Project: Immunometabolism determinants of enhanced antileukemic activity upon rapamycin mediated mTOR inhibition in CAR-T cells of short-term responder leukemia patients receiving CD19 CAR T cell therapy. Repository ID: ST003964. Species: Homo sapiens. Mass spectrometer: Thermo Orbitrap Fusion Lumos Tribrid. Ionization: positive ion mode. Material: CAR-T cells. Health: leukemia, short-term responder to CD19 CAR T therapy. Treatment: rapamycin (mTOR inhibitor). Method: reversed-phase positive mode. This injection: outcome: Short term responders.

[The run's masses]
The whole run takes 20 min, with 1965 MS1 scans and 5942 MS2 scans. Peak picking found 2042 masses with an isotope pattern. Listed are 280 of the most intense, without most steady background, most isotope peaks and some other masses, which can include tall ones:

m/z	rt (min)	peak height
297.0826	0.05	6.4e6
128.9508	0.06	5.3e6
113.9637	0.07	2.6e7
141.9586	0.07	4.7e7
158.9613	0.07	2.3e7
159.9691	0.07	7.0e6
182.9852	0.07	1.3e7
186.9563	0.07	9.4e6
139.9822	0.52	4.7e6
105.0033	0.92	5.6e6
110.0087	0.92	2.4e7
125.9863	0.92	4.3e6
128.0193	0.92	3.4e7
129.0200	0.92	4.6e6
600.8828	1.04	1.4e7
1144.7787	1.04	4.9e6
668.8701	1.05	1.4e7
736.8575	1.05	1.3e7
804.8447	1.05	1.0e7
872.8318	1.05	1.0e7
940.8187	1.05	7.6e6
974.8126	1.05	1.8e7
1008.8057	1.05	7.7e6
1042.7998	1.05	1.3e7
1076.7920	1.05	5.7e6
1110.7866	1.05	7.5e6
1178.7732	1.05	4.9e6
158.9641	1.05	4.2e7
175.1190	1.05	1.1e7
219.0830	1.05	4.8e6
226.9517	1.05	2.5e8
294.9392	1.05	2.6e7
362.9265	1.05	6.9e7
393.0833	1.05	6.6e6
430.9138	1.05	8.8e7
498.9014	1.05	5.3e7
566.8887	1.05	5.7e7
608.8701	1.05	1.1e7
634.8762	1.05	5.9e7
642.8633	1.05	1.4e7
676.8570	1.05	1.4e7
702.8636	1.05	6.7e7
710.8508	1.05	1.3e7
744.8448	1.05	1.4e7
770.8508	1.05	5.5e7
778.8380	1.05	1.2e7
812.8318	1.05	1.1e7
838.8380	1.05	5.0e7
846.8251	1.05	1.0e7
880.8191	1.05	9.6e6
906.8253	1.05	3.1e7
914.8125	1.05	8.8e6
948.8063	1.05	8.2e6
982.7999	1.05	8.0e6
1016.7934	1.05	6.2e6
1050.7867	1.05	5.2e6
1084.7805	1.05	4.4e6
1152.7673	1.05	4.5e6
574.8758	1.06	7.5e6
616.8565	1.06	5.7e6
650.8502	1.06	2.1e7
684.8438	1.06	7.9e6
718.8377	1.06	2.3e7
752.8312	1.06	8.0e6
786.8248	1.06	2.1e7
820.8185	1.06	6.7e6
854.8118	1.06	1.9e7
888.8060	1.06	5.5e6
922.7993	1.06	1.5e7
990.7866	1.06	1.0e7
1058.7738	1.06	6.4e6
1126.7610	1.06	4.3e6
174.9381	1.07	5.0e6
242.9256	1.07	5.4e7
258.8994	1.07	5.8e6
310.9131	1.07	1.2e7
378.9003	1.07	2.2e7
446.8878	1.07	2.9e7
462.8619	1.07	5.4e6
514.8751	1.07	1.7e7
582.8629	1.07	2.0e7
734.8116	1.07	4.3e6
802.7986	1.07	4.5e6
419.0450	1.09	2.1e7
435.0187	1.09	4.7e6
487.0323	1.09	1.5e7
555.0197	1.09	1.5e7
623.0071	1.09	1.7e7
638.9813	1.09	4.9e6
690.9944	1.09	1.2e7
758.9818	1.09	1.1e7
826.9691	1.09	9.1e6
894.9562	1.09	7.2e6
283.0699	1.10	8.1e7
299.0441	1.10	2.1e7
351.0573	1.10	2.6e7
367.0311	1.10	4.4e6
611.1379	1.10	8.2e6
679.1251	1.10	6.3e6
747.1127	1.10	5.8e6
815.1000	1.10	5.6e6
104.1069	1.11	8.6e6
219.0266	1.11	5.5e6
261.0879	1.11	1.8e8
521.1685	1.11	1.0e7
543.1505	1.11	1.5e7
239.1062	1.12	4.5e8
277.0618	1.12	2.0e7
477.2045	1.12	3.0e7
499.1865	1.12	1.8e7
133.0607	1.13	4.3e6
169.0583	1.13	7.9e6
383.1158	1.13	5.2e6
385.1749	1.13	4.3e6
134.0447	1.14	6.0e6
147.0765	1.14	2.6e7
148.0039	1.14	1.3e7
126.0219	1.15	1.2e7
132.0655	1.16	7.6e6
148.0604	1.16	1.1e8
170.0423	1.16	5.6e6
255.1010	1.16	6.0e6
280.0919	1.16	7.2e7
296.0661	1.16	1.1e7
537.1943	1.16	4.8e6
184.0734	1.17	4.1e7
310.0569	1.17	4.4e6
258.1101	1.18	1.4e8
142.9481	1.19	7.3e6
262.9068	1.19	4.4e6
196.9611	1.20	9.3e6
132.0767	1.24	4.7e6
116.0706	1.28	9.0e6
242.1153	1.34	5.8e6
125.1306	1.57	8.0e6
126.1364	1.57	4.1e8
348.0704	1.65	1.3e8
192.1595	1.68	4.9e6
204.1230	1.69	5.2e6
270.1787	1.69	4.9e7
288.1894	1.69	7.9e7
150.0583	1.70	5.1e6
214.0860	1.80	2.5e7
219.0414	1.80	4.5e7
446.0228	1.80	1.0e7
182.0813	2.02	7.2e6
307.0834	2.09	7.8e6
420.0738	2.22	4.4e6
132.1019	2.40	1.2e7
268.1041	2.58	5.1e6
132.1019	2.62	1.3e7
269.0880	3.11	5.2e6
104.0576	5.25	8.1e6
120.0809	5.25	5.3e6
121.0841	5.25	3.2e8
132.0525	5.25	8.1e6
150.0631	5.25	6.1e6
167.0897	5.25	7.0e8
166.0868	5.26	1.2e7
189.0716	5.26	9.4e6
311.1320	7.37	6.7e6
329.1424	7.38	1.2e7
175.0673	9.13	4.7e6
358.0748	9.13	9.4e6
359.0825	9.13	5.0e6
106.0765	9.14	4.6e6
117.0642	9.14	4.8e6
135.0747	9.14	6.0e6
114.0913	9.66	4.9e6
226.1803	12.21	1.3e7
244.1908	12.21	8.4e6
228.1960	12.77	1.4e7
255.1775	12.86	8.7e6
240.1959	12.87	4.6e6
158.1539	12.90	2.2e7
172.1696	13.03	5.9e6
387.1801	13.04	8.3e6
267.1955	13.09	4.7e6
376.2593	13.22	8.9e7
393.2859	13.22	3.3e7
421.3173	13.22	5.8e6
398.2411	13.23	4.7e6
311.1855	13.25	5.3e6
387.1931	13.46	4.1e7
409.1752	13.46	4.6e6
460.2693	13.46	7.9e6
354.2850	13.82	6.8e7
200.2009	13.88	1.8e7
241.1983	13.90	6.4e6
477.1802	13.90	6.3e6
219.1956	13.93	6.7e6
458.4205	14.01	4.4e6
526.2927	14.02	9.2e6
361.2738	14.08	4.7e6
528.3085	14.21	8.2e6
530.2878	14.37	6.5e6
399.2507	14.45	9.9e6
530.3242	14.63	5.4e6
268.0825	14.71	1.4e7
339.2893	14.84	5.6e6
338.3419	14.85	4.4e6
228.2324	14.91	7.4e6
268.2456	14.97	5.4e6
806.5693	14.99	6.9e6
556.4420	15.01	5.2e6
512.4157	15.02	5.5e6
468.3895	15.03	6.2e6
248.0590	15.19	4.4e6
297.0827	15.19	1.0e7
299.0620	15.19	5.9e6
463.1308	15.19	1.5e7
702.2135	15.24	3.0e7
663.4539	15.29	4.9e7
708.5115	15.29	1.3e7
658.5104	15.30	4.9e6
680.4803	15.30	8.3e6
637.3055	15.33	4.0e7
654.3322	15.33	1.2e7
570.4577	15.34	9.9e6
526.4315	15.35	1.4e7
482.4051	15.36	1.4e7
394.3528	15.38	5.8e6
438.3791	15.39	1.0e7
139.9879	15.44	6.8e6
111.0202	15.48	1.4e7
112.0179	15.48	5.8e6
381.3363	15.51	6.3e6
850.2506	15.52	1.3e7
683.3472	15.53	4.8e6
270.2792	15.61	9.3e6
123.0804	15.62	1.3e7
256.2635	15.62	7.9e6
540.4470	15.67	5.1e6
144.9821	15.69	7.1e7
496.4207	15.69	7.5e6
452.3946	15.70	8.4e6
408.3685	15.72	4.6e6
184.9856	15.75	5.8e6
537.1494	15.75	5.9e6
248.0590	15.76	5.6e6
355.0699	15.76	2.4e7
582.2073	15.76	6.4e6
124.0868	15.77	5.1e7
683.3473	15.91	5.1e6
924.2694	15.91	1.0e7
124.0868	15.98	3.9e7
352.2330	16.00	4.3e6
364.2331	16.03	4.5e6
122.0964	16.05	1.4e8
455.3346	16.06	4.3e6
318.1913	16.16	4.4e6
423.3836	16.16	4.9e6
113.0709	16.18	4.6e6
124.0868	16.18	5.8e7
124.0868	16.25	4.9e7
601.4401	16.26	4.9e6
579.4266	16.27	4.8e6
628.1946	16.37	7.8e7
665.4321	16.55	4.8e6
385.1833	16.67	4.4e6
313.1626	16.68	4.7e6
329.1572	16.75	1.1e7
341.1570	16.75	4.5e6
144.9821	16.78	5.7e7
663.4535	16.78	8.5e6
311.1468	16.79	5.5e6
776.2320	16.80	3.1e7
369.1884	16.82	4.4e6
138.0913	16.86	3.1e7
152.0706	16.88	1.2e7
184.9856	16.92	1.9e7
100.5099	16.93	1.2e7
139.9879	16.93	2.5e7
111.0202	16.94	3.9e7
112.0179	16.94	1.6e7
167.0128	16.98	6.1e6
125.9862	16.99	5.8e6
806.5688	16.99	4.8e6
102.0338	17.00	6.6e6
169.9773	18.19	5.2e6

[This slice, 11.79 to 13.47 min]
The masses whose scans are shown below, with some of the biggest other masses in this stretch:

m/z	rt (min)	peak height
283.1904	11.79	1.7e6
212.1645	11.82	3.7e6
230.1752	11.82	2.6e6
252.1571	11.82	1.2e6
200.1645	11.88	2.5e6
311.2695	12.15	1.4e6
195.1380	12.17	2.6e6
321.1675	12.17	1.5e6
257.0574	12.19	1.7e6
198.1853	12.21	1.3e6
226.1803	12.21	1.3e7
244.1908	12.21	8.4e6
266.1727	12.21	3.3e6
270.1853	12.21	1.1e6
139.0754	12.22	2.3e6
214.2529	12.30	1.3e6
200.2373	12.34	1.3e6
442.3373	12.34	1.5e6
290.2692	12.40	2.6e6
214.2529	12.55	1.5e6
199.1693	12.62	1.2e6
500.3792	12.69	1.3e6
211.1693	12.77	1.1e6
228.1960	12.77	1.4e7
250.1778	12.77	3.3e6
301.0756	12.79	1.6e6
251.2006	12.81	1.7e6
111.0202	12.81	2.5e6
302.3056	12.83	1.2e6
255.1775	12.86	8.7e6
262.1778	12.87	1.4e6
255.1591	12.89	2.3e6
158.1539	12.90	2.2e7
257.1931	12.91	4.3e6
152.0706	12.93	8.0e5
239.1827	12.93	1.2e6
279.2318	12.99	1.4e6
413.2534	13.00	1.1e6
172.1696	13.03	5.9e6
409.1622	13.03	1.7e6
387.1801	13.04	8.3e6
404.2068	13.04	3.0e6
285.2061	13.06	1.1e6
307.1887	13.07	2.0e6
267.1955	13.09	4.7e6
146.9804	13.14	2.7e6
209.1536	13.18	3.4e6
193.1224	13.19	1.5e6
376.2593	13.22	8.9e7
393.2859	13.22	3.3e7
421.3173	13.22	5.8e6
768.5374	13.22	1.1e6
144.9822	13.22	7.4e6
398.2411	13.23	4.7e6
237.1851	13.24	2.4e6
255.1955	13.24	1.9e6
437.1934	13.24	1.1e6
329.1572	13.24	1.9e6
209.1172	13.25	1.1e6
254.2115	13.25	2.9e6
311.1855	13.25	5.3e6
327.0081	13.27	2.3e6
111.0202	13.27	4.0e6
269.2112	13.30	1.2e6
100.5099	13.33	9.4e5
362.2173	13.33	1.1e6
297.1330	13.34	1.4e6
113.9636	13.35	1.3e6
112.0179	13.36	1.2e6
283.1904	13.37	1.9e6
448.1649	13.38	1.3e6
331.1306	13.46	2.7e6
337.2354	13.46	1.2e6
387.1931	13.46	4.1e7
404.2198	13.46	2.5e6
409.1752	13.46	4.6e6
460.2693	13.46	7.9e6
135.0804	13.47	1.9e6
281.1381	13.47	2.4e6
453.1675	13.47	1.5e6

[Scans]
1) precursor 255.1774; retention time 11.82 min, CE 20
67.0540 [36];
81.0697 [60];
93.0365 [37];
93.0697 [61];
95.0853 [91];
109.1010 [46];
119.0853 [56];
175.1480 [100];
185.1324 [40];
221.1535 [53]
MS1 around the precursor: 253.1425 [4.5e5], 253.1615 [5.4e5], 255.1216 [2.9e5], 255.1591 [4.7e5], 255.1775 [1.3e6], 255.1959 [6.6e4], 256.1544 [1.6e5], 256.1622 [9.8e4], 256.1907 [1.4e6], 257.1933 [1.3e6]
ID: Tentative formulas, best first: C15H27OS+, score 0.45. Low-mass fragments fit 109.1010 C8H13+, 95.0853 C7H11+, 93.0697 C7H9+, 81.0697 C6H9+, 67.0540 C5H7+.

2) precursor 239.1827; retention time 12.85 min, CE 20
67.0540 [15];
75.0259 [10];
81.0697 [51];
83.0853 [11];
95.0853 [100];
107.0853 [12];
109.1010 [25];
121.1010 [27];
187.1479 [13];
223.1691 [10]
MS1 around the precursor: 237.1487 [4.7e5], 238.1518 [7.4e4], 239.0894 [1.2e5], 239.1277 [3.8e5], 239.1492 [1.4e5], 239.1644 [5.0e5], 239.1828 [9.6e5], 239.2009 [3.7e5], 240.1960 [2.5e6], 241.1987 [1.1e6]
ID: Tentative formulas, best first: C15H27S+, score 0.75. Under C15H27S+: assigned ions: 121.1010 C9H13+, 109.1010 C8H13+, 107.0853 C8H11+, 95.0853 C7H11+, 83.0853 C6H11+, 81.0697 C6H9+, 75.0259 C3H7S+, 67.0540 C5H7+. The spectrum may be mixed.

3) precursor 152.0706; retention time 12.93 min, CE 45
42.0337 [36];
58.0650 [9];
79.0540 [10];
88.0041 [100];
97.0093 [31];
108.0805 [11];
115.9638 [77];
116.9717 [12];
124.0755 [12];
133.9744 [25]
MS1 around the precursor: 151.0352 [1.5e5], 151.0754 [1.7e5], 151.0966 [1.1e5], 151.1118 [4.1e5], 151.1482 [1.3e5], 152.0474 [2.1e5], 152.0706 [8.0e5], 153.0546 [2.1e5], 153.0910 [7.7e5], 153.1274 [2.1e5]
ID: Ion formula probably C8H10NO2+. Some main peaks are unassigned, so the spectrum may be mixed.

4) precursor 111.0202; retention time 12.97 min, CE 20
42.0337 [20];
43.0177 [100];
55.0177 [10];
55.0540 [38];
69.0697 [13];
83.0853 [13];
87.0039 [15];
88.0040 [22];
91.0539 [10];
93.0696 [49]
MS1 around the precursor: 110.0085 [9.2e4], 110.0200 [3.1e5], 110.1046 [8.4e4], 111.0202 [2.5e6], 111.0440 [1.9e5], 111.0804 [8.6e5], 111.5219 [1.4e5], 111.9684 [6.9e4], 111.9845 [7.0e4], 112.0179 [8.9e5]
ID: Low-mass fragments fit 55.0177 C3H3O+, 43.0177 C2H3O+.

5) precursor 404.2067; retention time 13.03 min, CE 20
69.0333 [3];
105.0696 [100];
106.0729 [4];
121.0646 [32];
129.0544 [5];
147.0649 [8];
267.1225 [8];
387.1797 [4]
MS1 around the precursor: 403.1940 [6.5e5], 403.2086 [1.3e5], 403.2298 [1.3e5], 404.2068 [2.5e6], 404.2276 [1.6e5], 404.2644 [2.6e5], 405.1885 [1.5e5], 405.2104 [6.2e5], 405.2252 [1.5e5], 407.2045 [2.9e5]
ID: Likely formula C22H26O6 ([M+NH4]+, ion C22H30NO6+). Estimated probability 0.96.
Candidates for C22H26O6 [M+NH4]+, with the chance of each:
Cc1ccc(C2OC3COC(c4ccc(C)cc4)OC3C(C(O)CO)O2)cc1 47%
Cc1ccc(C2OCC(C(O)C(O)C3COC(c4ccc(C)cc4)O3)O2)cc1 9%
Cc1ccccc1C1OC2COC(c3ccccc3C)OC2C(C(O)CO)O1 4%
Cc1ccc(C2OCC(C3OC(c4ccc(C)cc4)OC3C(O)CO)O2)cc1 3%
something else 37%
Peaks:
105.0696 C8H9+
121.0646 C8H9O+
129.0544 C6H9O3+
147.0649 C6H11O4+
267.1225 C14H19O5+ (loss of C8H11NO)

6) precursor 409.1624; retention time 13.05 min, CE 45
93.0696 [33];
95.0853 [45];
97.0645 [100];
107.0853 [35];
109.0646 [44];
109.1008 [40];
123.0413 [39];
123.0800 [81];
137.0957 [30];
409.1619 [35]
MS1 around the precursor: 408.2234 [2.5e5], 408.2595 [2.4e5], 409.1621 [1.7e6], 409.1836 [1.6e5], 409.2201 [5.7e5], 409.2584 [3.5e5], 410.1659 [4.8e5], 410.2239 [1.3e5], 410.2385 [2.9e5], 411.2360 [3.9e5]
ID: Elutes with scan 5, and together they fit one molecule, C22H26O6, as [M+NH4]+ there and [M+Na]+ here. So this ion is probably C22H26NaO6+.
Peaks:
93.0696 C7H9+
95.0853 C7H11+
97.0645 C6H9O+
107.0853 C8H11+
109.0646 C7H9O+
109.1008 C8H13+
123.0413 C5H8NaO2+
123.0800 C8H11O+
137.0957 C9H13O+
409.1619 precursor

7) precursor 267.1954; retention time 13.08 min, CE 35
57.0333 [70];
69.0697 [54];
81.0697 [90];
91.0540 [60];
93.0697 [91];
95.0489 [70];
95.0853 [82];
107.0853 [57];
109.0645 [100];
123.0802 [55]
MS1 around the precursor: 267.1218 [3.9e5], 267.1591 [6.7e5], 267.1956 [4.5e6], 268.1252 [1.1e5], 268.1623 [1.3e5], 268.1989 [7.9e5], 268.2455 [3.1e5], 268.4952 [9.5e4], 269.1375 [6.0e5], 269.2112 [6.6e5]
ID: Composition C16H27O3+; not identified further. Estimated probability 1.00.
Peaks:
57.0333 C3H5O+
69.0697 C5H9+ (loss of C11H18O3)
81.0697 C6H9+ (loss of C10H18O3)
91.0540 C7H7+ (loss of C9H20O3)
93.0697 C7H9+ (loss of C9H18O3)
95.0489 C6H7O+ (loss of C10H20O2)
95.0853 C7H11+ (loss of C9H16O3)
107.0853 C8H11+ (loss of C8H16O3)
109.0645 C7H9O+ (loss of C9H18O2)
123.0802 C8H11O+ (loss of C8H16O2)

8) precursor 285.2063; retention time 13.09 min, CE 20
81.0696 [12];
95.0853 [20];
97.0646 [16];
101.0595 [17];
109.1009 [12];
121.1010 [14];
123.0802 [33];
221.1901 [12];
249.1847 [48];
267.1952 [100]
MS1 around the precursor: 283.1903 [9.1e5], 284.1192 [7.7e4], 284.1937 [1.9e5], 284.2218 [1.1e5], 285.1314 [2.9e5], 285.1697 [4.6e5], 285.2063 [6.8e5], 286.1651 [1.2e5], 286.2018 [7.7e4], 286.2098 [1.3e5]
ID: Composition C16H29O4+; not identified further. This ion alone may not settle the call. Estimated probability 0.94.
Peaks:
81.0696 C6H9+
95.0853 C7H11+ (loss of C9H18O4)
97.0646 C6H9O+ (loss of C10H20O3)
101.0595 C5H9O2+ (loss of C11H20O2)
109.1009 C8H13+ (loss of C8H16O4)
121.1010 C9H13+ (loss of C7H16O4)
123.0802 C8H11O+ (loss of C8H18O3)
221.1901 C15H25O+ (loss of CH2O2 + H2O)
249.1847 C16H25O2+ (loss of 2 H2O)
267.1952 C16H27O3+ (loss of H2O)

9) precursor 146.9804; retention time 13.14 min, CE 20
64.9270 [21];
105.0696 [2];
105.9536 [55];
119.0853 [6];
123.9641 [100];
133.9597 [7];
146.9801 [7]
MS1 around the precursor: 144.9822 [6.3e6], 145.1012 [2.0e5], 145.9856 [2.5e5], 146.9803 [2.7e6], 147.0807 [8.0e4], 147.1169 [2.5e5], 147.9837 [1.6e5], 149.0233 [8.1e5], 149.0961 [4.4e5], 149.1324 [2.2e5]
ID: Reads as inorganic or metal-containing ion. Estimated probability 0.80.

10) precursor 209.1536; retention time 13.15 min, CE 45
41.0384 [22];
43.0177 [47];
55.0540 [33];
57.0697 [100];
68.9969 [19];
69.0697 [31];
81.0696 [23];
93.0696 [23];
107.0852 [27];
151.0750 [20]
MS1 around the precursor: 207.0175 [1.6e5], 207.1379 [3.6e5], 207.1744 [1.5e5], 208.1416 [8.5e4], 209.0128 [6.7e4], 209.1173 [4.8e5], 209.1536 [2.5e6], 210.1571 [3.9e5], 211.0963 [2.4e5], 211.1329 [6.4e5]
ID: Likely formula C13H20O2 ([M+H]+, ion C13H21O2+). Estimated probability 0.87.
Peaks:
41.0384 C3H5+ (loss of C10H16O2)
43.0177 C2H3O+ (loss of C11H18O)
55.0540 C4H7+ (loss of C9H14O2)
57.0697 C4H9+ (loss of C9H12O2)
68.9969 C3HO2+ (loss of C10H20)
69.0697 C5H9+ (loss of C8H12O2)
81.0696 C6H9+ (loss of C7H12O2)
93.0696 C7H9+ (loss of C6H12O2)
107.0852 C8H11+ (loss of C5H10O2)
151.0750 C9H11O2+ (loss of C4H10)

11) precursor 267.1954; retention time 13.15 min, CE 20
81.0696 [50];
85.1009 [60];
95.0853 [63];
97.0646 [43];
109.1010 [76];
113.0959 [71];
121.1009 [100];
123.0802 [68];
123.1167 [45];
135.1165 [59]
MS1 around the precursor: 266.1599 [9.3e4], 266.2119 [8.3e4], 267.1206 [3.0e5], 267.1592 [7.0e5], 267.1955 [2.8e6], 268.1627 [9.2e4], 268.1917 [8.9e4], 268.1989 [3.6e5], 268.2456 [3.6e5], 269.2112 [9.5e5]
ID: Comes out with scan 8, and together they fit one molecule, C16H28O4, as [M+H]+ there and [M+H-H2O]+ here. The ion is then C16H27O3+.
Peaks:
81.0696 C6H9+ (loss of C10H18O3)
85.1009 C6H13+ (loss of C10H14O3)
95.0853 C7H11+ (loss of C9H16O3)
97.0646 C6H9O+ (loss of C10H18O2)
109.1010 C8H13+ (loss of C8H14O3)
113.0959 C7H13O+ (loss of C9H14O2)
121.1009 C9H13+ (loss of C7H14O3)
123.0802 C8H11O+ (loss of C8H16O2)
123.1167 C9H15+ (loss of C7H12O3)
135.1165 C10H15+ (loss of C6H12O3)

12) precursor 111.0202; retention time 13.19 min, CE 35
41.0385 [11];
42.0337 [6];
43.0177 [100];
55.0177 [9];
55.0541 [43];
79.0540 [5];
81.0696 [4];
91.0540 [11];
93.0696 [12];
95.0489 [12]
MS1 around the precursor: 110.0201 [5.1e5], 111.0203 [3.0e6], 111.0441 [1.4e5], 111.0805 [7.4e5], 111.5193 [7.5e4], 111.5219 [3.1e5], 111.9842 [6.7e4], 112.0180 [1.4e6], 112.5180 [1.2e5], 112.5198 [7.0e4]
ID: Low-mass fragments fit 55.0177 C3H3O+, 43.0177 C2H3O+.

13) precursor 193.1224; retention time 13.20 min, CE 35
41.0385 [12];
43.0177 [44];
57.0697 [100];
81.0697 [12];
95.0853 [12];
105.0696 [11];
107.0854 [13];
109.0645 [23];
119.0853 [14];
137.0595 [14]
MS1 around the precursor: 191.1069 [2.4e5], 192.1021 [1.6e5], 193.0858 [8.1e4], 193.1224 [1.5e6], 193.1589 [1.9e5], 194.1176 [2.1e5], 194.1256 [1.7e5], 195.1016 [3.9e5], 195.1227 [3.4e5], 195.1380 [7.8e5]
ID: Composition C12H17O2+; not identified further. Estimated probability 0.96.
Peaks:
41.0385 C3H5+ (loss of C9H12O2)
43.0177 C2H3O+ (loss of C10H14O)
57.0697 C4H9+ (loss of C8H8O2)
81.0697 C6H9+ (loss of C6H8O2)
95.0853 C7H11+ (loss of C5H6O2)
105.0696 C8H9+ (loss of C4H8O2)
107.0854 C8H11+ (loss of C4H6O2)
109.0645 C7H9O+ (loss of C5H8O)
119.0853 C9H11+ (loss of C3H6O2)
137.0595 C8H9O2+ (loss of C4H8)

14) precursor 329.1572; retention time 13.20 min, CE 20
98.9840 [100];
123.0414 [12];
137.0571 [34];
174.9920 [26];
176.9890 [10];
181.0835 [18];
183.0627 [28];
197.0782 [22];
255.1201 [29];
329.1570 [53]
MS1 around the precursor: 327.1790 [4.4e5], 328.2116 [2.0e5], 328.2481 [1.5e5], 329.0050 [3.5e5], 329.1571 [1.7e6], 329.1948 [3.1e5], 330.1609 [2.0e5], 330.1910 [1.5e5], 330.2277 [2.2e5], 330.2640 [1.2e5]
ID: Tentative formulas, best first: C14H26NaO7+, score 0.31.

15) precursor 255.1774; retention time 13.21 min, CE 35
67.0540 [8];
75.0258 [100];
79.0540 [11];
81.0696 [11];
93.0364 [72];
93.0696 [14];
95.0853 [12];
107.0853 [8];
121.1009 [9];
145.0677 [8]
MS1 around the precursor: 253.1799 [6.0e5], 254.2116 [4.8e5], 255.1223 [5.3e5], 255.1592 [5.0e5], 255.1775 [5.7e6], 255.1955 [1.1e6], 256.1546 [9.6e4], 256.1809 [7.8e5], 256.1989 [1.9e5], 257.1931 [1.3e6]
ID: Tentative formulas, best first: C15H27OS+, score 0.86. Under C15H27OS+: peaks explained: 145.0677 C7H13OS+, 121.1009 C9H13+, 107.0853 C8H11+, 95.0853 C7H11+, 93.0696 C7H9+, 93.0364 C3H9OS+, 81.0696 C6H9+, 79.0540 C6H7+, 75.0258 C3H7S+, 67.0540 C5H7+.

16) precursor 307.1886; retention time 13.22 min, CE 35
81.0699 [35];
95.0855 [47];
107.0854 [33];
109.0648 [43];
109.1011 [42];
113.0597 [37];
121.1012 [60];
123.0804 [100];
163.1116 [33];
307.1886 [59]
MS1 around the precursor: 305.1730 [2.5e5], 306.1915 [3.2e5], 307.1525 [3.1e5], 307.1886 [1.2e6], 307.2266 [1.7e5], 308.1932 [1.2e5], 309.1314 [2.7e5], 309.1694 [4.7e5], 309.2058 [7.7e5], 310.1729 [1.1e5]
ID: Elutes with scan 8, and the two masses fit one molecule, C16H28O4, as [M+H]+ there and [M+Na]+ here. The ion is then C16H28NaO4+.
Peaks:
81.0699 C6H9+
95.0855 C7H11+
107.0854 C8H11+
109.0648 C7H9O+ (loss of C9H19NaO3)
109.1011 C8H13+ (loss of C8H15NaO4)
113.0597 C6H9O2+ (loss of C10H19NaO2)
121.1012 C9H13+ (loss of C7H15NaO4)
123.0804 C8H11O+ (loss of C8H17NaO3)
163.1116 C11H15O+
307.1886 precursor

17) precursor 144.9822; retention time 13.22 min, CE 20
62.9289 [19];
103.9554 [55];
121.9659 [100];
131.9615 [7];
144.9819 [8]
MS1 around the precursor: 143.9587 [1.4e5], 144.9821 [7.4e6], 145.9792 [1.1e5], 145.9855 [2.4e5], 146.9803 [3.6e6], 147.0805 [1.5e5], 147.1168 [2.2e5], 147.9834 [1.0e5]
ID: Reads as inorganic or metal-containing ion. Estimated probability 0.80.

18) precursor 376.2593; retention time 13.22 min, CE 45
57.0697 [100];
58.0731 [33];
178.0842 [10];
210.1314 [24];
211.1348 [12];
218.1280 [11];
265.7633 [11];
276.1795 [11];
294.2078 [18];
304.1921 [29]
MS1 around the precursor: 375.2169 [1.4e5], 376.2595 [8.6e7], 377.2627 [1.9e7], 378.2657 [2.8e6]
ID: Ion formula probably C21H34N3O3+. This ion alone may not settle the call. Estimated probability 0.77.
Peaks:
57.0697 C4H9+
211.1348 C15H17N+•
218.1280 C12H16N3O+ (loss of C9H18O2)
294.2078 C20H26N2+•
304.1921 C21H24N2+•

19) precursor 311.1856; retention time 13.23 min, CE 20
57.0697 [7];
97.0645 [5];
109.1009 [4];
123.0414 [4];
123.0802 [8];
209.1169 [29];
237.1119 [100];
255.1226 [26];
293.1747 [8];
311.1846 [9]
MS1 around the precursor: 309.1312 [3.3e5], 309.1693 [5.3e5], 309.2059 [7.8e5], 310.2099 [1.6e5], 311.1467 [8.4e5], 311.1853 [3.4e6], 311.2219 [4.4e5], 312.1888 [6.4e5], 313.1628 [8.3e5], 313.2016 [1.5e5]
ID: Likely formula C17H26O5 ([M+H]+, ion C17H27O5+). Estimated probability 0.78.
Peaks:
57.0697 C4H9+
97.0645 C6H9O+
109.1009 C8H13+
123.0802 C8H11O+ (loss of C9H16O4)
209.1169 C12H17O3+ (loss of C5H10O2)
237.1119 C13H17O4+ (loss of C4H10O)
255.1226 C13H19O5+ (loss of C4H8)
293.1747 C17H25O4+ (loss of H2O)
311.1846 precursor

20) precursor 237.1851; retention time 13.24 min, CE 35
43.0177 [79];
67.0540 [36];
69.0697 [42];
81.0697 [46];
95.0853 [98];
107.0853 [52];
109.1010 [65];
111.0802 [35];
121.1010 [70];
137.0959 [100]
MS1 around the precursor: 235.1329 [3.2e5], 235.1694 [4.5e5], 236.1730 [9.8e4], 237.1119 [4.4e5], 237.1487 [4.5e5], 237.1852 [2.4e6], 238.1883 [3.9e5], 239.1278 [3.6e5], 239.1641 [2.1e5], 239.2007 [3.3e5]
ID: Composition C15H25O2+; not identified further. Estimated probability 1.00.
Peaks:
43.0177 C2H3O+ (loss of C13H22O)
67.0540 C5H7+ (loss of C10H18O2)
69.0697 C5H9+ (loss of C10H16O2)
81.0697 C6H9+ (loss of C9H16O2)
95.0853 C7H11+ (loss of C8H14O2)
107.0853 C8H11+ (loss of C7H14O2)
109.1010 C8H13+ (loss of C7H12O2)
111.0802 C7H11O+ (loss of C8H14O)
121.1010 C9H13+ (loss of C6H12O2)
137.0959 C9H13O+ (loss of C6H12O)

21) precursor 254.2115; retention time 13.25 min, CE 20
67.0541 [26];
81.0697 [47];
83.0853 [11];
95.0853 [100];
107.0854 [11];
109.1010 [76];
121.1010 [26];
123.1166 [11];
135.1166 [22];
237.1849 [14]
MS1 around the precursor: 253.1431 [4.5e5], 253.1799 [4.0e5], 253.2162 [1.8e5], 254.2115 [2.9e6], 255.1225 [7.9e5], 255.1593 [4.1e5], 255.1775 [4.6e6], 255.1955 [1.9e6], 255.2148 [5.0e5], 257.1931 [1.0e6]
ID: Composition C15H28NO2+; not identified further. Estimated probability 1.00.
Peaks:
67.0541 C5H7+ (loss of C10H21NO2)
81.0697 C6H9+ (loss of C9H19NO2)
83.0853 C6H11+ (loss of C9H17NO2)
95.0853 C7H11+ (loss of C8H17NO2)
107.0854 C8H11+ (loss of C7H17NO2)
109.1010 C8H13+ (loss of C7H15NO2)
121.1010 C9H13+ (loss of C6H15NO2)
123.1166 C9H15+ (loss of C6H13NO2)
135.1166 C10H15+ (loss of C5H13NO2)
237.1849 C15H25O2+ (loss of NH3)

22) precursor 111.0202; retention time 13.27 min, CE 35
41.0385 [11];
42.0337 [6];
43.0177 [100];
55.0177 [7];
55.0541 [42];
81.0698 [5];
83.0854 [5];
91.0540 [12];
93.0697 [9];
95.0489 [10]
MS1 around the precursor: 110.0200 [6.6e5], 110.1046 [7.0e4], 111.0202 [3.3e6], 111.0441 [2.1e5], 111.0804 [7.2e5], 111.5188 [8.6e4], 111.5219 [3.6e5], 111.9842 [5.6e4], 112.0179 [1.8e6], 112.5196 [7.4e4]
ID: Low-mass fragments fit 55.0177 C3H3O+, 43.0177 C2H3O+.

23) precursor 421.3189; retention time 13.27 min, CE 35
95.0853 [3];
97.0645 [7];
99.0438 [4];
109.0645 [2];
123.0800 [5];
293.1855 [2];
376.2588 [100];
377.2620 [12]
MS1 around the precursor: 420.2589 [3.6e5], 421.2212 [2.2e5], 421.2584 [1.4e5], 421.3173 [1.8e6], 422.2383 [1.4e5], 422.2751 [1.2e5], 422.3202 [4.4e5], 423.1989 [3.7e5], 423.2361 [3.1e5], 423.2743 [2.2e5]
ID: Ion formula probably C23H41N4O3+. A better scan would help confirm this. Estimated probability 0.69.
Peaks:
97.0645 C6H9O+
123.0800 C8H11O+
376.2588 C21H34N3O3+ (loss of C2H7N)

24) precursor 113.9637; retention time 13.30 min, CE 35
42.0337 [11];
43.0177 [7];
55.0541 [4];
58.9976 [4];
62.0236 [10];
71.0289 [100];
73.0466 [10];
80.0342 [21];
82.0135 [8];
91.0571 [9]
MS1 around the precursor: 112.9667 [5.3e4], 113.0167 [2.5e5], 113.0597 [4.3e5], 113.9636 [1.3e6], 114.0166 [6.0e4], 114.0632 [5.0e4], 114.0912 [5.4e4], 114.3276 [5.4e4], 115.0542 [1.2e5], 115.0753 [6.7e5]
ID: No annotation.

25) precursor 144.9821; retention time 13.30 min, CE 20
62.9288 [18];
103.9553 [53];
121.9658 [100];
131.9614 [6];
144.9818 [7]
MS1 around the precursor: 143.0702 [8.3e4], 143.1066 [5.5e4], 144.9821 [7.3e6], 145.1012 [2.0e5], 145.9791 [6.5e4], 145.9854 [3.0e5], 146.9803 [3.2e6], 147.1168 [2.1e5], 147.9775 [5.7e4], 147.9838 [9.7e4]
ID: Reads as inorganic or metal-containing ion. Estimated probability 0.80.

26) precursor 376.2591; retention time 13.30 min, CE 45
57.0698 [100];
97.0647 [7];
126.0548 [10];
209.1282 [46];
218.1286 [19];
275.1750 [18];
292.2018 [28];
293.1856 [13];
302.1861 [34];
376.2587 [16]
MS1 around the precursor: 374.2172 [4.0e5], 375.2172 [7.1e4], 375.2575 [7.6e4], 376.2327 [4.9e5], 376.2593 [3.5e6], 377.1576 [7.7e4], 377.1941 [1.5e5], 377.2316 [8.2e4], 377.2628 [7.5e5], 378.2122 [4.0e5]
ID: Likely CC(C)(C)C(=O)Nc1cc(NC(=O)C(C)(C)C)cc(NC(=O)C(C)(C)C)c1 (C21H33N3O3, [M+H]+). Estimated probability 0.73. Class: Benzene and substituted derivatives.
Candidates for C21H33N3O3 [M+H]+, with the chance of each:
CC(C)(C)C(=O)Nc1cc(NC(=O)C(C)(C)C)cc(NC(=O)C(C)(C)C)c1 73%
something else 27%
Peaks:
57.0698 C4H9+ (piece *C(C)(C)C)
97.0647 C6H9O+
126.0548 C6H8NO2+
209.1282 C11H17N2O2+ (loss of C10H17NO)
218.1286 C12H16N3O+ (loss of C9H18O2)
275.1750 C16H23N2O2+ (piece *c1cc(NC(=O)C(C)(C)C)cc(NC(=O)C(C)(C)C)c1)
292.2018 C16H26N3O2+ (piece *Nc1cc(NC(=O)C(C)(C)C)cc(NC(=O)C(C)(C)C)c1)
293.1856 C16H25N2O3+ (loss of C5H9N)
302.1861 C17H24N3O2+ (loss of C4H10O)
376.2587 precursor

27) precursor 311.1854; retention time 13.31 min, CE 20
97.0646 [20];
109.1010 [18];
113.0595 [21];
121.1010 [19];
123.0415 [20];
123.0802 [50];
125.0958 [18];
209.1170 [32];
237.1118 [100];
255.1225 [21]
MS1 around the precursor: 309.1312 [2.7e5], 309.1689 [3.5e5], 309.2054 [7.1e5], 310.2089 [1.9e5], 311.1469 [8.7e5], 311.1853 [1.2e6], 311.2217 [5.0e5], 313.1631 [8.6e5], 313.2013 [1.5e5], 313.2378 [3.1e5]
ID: Ion formula probably C17H27O5+. Estimated probability 0.83. The spectrum may be mixed.
Peaks:
97.0646 C6H9O+
109.1010 C8H13+
113.0595 C6H9O2+ (loss of C11H18O3)
121.1010 C9H13+ (loss of C8H14O5)
123.0802 C8H11O+ (loss of C9H16O4)
125.0958 C8H13O+ (loss of C9H14O4)
209.1170 C12H17O3+ (loss of C5H10O2)
237.1118 C13H17O4+ (loss of C4H10O)
255.1225 C13H19O5+ (loss of C4H8)

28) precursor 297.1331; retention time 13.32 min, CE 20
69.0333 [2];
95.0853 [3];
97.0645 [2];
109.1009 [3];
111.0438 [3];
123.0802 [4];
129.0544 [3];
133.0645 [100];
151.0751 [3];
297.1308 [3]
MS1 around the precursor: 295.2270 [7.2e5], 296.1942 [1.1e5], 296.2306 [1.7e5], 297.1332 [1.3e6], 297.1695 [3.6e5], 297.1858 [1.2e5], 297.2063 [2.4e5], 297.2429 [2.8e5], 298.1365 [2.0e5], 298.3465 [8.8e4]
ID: Likely formula C15H20O6 ([M+H]+, ion C15H21O6+). Estimated probability 0.90.
Peaks:
123.0802 C8H11O+ (loss of C7H10O5)
133.0645 C9H9O+ (loss of C6H12O5)
297.1308 precursor

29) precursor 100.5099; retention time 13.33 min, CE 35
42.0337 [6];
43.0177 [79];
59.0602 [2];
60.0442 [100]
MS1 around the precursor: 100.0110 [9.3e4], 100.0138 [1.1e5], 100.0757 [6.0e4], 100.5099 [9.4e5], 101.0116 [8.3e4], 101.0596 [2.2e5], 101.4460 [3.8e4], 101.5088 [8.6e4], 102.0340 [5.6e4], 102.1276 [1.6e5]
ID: No annotation.

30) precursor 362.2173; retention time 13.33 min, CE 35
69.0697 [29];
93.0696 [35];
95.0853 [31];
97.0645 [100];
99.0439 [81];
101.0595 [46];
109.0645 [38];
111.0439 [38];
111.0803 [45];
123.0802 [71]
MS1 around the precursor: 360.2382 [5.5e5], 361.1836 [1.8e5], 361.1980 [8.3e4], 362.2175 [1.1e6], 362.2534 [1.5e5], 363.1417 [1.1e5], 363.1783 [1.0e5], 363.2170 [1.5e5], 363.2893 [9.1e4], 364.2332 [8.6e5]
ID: Likely formula C17H28O7 ([M+NH4]+, ion C17H32NO7+). Estimated probability 0.83.
Peaks:
69.0697 C5H9+
93.0696 C7H9+
95.0853 C7H11+
97.0645 C6H9O+
99.0439 C5H7O2+
101.0595 C5H9O2+
109.0645 C7H9O+
111.0439 C6H7O2+
111.0803 C7H11O+
123.0802 C8H11O+

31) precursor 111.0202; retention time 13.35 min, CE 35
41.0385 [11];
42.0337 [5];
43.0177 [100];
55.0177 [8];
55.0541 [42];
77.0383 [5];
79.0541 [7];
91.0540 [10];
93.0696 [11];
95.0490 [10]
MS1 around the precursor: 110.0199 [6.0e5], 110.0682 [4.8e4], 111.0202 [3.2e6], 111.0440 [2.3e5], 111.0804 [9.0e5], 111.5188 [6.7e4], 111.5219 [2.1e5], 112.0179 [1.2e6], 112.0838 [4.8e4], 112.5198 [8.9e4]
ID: Low-mass fragments fit 55.0177 C3H3O+, 43.0177 C2H3O+.

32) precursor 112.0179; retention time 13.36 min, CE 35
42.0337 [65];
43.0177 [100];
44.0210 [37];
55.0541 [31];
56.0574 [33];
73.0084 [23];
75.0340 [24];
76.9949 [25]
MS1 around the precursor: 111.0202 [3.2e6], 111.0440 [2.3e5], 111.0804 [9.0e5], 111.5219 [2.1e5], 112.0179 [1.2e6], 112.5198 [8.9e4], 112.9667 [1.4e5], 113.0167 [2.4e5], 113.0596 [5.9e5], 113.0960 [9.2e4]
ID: No confident match or formula.

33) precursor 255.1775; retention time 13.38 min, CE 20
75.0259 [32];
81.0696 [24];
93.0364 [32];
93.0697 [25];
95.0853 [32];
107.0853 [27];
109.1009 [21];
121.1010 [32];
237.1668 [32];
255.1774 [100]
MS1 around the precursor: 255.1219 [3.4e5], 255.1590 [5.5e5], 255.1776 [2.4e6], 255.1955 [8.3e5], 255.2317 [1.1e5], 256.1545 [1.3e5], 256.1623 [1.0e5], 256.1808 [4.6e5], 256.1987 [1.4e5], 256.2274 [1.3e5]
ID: Tentative formulas, best first: C15H27OS+, score 0.89. Under C15H27OS+: assigned product ions: 237.1668 C15H25S+, 121.1010 C9H13+, 109.1009 C8H13+, 107.0853 C8H11+, 95.0853 C7H11+, 93.0697 C7H9+, 93.0364 C3H9OS+, 81.0696 C6H9+, 75.0259 C3H7S+. Losses from the precursor: H2O to 237.1668.

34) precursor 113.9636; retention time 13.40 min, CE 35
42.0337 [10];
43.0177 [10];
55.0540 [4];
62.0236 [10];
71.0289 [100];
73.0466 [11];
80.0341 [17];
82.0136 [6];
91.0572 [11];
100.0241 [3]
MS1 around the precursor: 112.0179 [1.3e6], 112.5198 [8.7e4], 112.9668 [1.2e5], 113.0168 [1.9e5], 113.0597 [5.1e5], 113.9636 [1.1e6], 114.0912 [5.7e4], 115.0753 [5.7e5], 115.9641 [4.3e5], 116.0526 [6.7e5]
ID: No annotation.

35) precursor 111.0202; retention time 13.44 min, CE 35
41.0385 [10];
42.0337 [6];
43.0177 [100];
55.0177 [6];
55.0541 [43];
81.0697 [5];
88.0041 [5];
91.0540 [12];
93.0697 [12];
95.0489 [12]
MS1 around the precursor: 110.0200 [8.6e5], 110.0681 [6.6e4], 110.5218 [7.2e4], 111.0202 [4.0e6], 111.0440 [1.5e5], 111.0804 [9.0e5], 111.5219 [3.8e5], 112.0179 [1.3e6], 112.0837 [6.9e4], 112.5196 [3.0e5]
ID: Low-mass fragments fit 55.0177 C3H3O+, 43.0177 C2H3O+.

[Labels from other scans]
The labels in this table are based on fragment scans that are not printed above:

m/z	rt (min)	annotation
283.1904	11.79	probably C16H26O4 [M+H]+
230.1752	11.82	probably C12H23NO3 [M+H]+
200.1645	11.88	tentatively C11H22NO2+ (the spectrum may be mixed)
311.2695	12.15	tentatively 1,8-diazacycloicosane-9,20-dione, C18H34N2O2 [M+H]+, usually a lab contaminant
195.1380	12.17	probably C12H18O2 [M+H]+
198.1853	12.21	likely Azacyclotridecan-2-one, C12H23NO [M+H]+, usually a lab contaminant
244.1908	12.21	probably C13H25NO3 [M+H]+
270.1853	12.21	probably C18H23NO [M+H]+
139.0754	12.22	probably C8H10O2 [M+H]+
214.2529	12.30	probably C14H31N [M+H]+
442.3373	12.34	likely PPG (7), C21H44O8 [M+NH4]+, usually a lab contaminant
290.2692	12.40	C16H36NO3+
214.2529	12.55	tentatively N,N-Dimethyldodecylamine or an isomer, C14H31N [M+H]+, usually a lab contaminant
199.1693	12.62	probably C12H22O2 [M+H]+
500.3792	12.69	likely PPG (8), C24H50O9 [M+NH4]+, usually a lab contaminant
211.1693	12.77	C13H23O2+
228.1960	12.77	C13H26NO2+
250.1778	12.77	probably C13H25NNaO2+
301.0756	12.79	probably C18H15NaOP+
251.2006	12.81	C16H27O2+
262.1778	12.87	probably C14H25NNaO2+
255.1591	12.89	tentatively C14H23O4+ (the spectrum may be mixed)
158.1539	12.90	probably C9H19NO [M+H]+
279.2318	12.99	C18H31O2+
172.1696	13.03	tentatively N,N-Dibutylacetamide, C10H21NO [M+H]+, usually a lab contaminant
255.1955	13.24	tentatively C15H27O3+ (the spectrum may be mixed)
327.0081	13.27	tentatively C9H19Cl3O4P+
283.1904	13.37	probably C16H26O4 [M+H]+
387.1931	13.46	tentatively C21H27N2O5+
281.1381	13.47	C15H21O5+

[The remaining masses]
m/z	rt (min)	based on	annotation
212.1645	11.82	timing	probably [M+H-H2O]+ of the molecule that gives 230.1752 (C12H23NO3)
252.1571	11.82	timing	probably [M+Na]+ of the molecule that gives 230.1752 (C12H23NO3)
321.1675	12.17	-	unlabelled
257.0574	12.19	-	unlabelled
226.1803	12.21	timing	probably [M+H-H2O]+ of the molecule that gives 244.1908 (C13H25NO3)
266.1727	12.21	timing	probably [M+Na]+ of the molecule that gives 244.1908 (C13H25NO3)
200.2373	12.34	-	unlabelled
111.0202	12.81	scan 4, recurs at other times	unlabelled (perhaps background, or a peak's tail)
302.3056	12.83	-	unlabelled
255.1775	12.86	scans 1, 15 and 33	unlabelled
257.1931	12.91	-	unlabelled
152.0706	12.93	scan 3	tentatively C8H10NO2+ (the spectrum may be mixed)
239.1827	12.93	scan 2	unlabelled
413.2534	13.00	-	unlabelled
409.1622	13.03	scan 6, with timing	probably [M+Na]+ of the molecule that gives 404.2068 (C22H26O6)
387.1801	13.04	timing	probably [M+H]+ of the molecule that gives 404.2068 (C22H26O6)
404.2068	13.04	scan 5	probably C22H26O6 [M+NH4]+
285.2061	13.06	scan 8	probably C16H29O4+, which with 307.1887 and 267.1955 fits [M+H]+ of C16H28O4
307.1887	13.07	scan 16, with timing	probably [M+Na]+ of the molecule that gives 285.2061 (C16H28O4)
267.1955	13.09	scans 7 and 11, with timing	probably [M+H-H2O]+ of the molecule that gives 285.2061 (C16H28O4)
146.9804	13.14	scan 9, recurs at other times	probably an inorganic or metal-containing ion (perhaps background, or a peak's tail)
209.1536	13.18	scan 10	probably C13H20O2 [M+H]+
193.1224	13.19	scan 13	C12H17O2+
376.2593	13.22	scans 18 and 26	likely CC(C)(C)C(=O)Nc1cc(NC(=O)C(C)(C)C)cc(NC(=O)C(C)(C)C)c1, C21H33N3O3 [M+H]+, usually a lab contaminant
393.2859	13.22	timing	probably [M+NH4]+ of the molecule that gives 376.2593 (C21H33N3O3), usually a lab contaminant
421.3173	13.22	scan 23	tentatively C23H41N4O3+
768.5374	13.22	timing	probably [2M+NH4]+ of the molecule that gives 376.2593 (C21H33N3O3), usually a lab contaminant
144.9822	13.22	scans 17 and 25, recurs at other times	probably an inorganic or metal-containing ion (perhaps background, or a peak's tail)
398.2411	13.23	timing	probably [M+Na]+ of the molecule that gives 376.2593 (C21H33N3O3), usually a lab contaminant
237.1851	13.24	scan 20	C15H25O2+
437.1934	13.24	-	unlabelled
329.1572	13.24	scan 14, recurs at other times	unlabelled (perhaps background, or a peak's tail)
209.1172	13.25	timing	probably an in-source fragment of the molecule that gives 311.1855 (C17H26O5)
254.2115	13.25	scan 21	C15H28NO2+
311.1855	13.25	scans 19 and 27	probably C17H26O5 [M+H]+
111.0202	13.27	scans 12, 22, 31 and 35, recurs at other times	unlabelled (perhaps background, or a peak's tail)
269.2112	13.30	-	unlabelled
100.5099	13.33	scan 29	unlabelled
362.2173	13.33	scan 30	probably C17H28O7 [M+NH4]+
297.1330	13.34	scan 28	probably C15H20O6 [M+H]+
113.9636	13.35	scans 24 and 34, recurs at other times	unlabelled (perhaps background, or a peak's tail)
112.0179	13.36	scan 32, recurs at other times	unlabelled (perhaps background, or a peak's tail)
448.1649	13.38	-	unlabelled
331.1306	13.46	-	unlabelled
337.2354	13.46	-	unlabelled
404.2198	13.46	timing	probably [M+NH4]+ of the molecule that gives 387.1931 (tentatively C21H26N2O5)
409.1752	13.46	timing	probably [M+Na]+ of the molecule that gives 387.1931 (tentatively C21H26N2O5)
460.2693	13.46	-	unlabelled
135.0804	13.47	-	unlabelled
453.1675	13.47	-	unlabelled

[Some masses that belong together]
- At 11.82 min, 3 masses probably come from one molecule, C12H23NO3: 230.1752 [M+H]+, 252.1571 [M+Na]+ and 212.1645 [M+H-H2O]+.
- At 12.21 min, 3 masses probably come from one molecule, C13H25NO3: 244.1908 [M+H]+, 266.1727 [M+Na]+ and 226.1803 [M+H-H2O]+.
- At 13.04 min, 3 masses probably come from one molecule, C22H26O6: 404.2068 [M+NH4]+, 387.1801 [M+H]+ and 409.1622 [M+Na]+.
- At 13.06 min, 3 masses probably come from one molecule, C16H28O4: 285.2061 [M+H]+, 307.1887 [M+Na]+ and 267.1955 [M+H-H2O]+.
- At 13.22 min, 4 masses probably come from one molecule, likely CC(C)(C)C(=O)Nc1cc(NC(=O)C(C)(C)C)cc(NC(=O)C(C)(C)C)c1 (C21H33N3O3), usually a lab contaminant: 376.2593 [M+H]+, 398.2411 [M+Na]+, 393.2859 [M+NH4]+ and 768.5374 [2M+NH4]+.
- At 13.25 min, 2 masses probably come from one molecule, C17H26O5: 311.1855 [M+H]+ and 209.1172 fragment.
- At 13.46 min, 3 masses probably come from one molecule, C21H26N2O5: 387.1931 [M+H]+, 409.1752 [M+Na]+ and 404.2198 [M+NH4]+.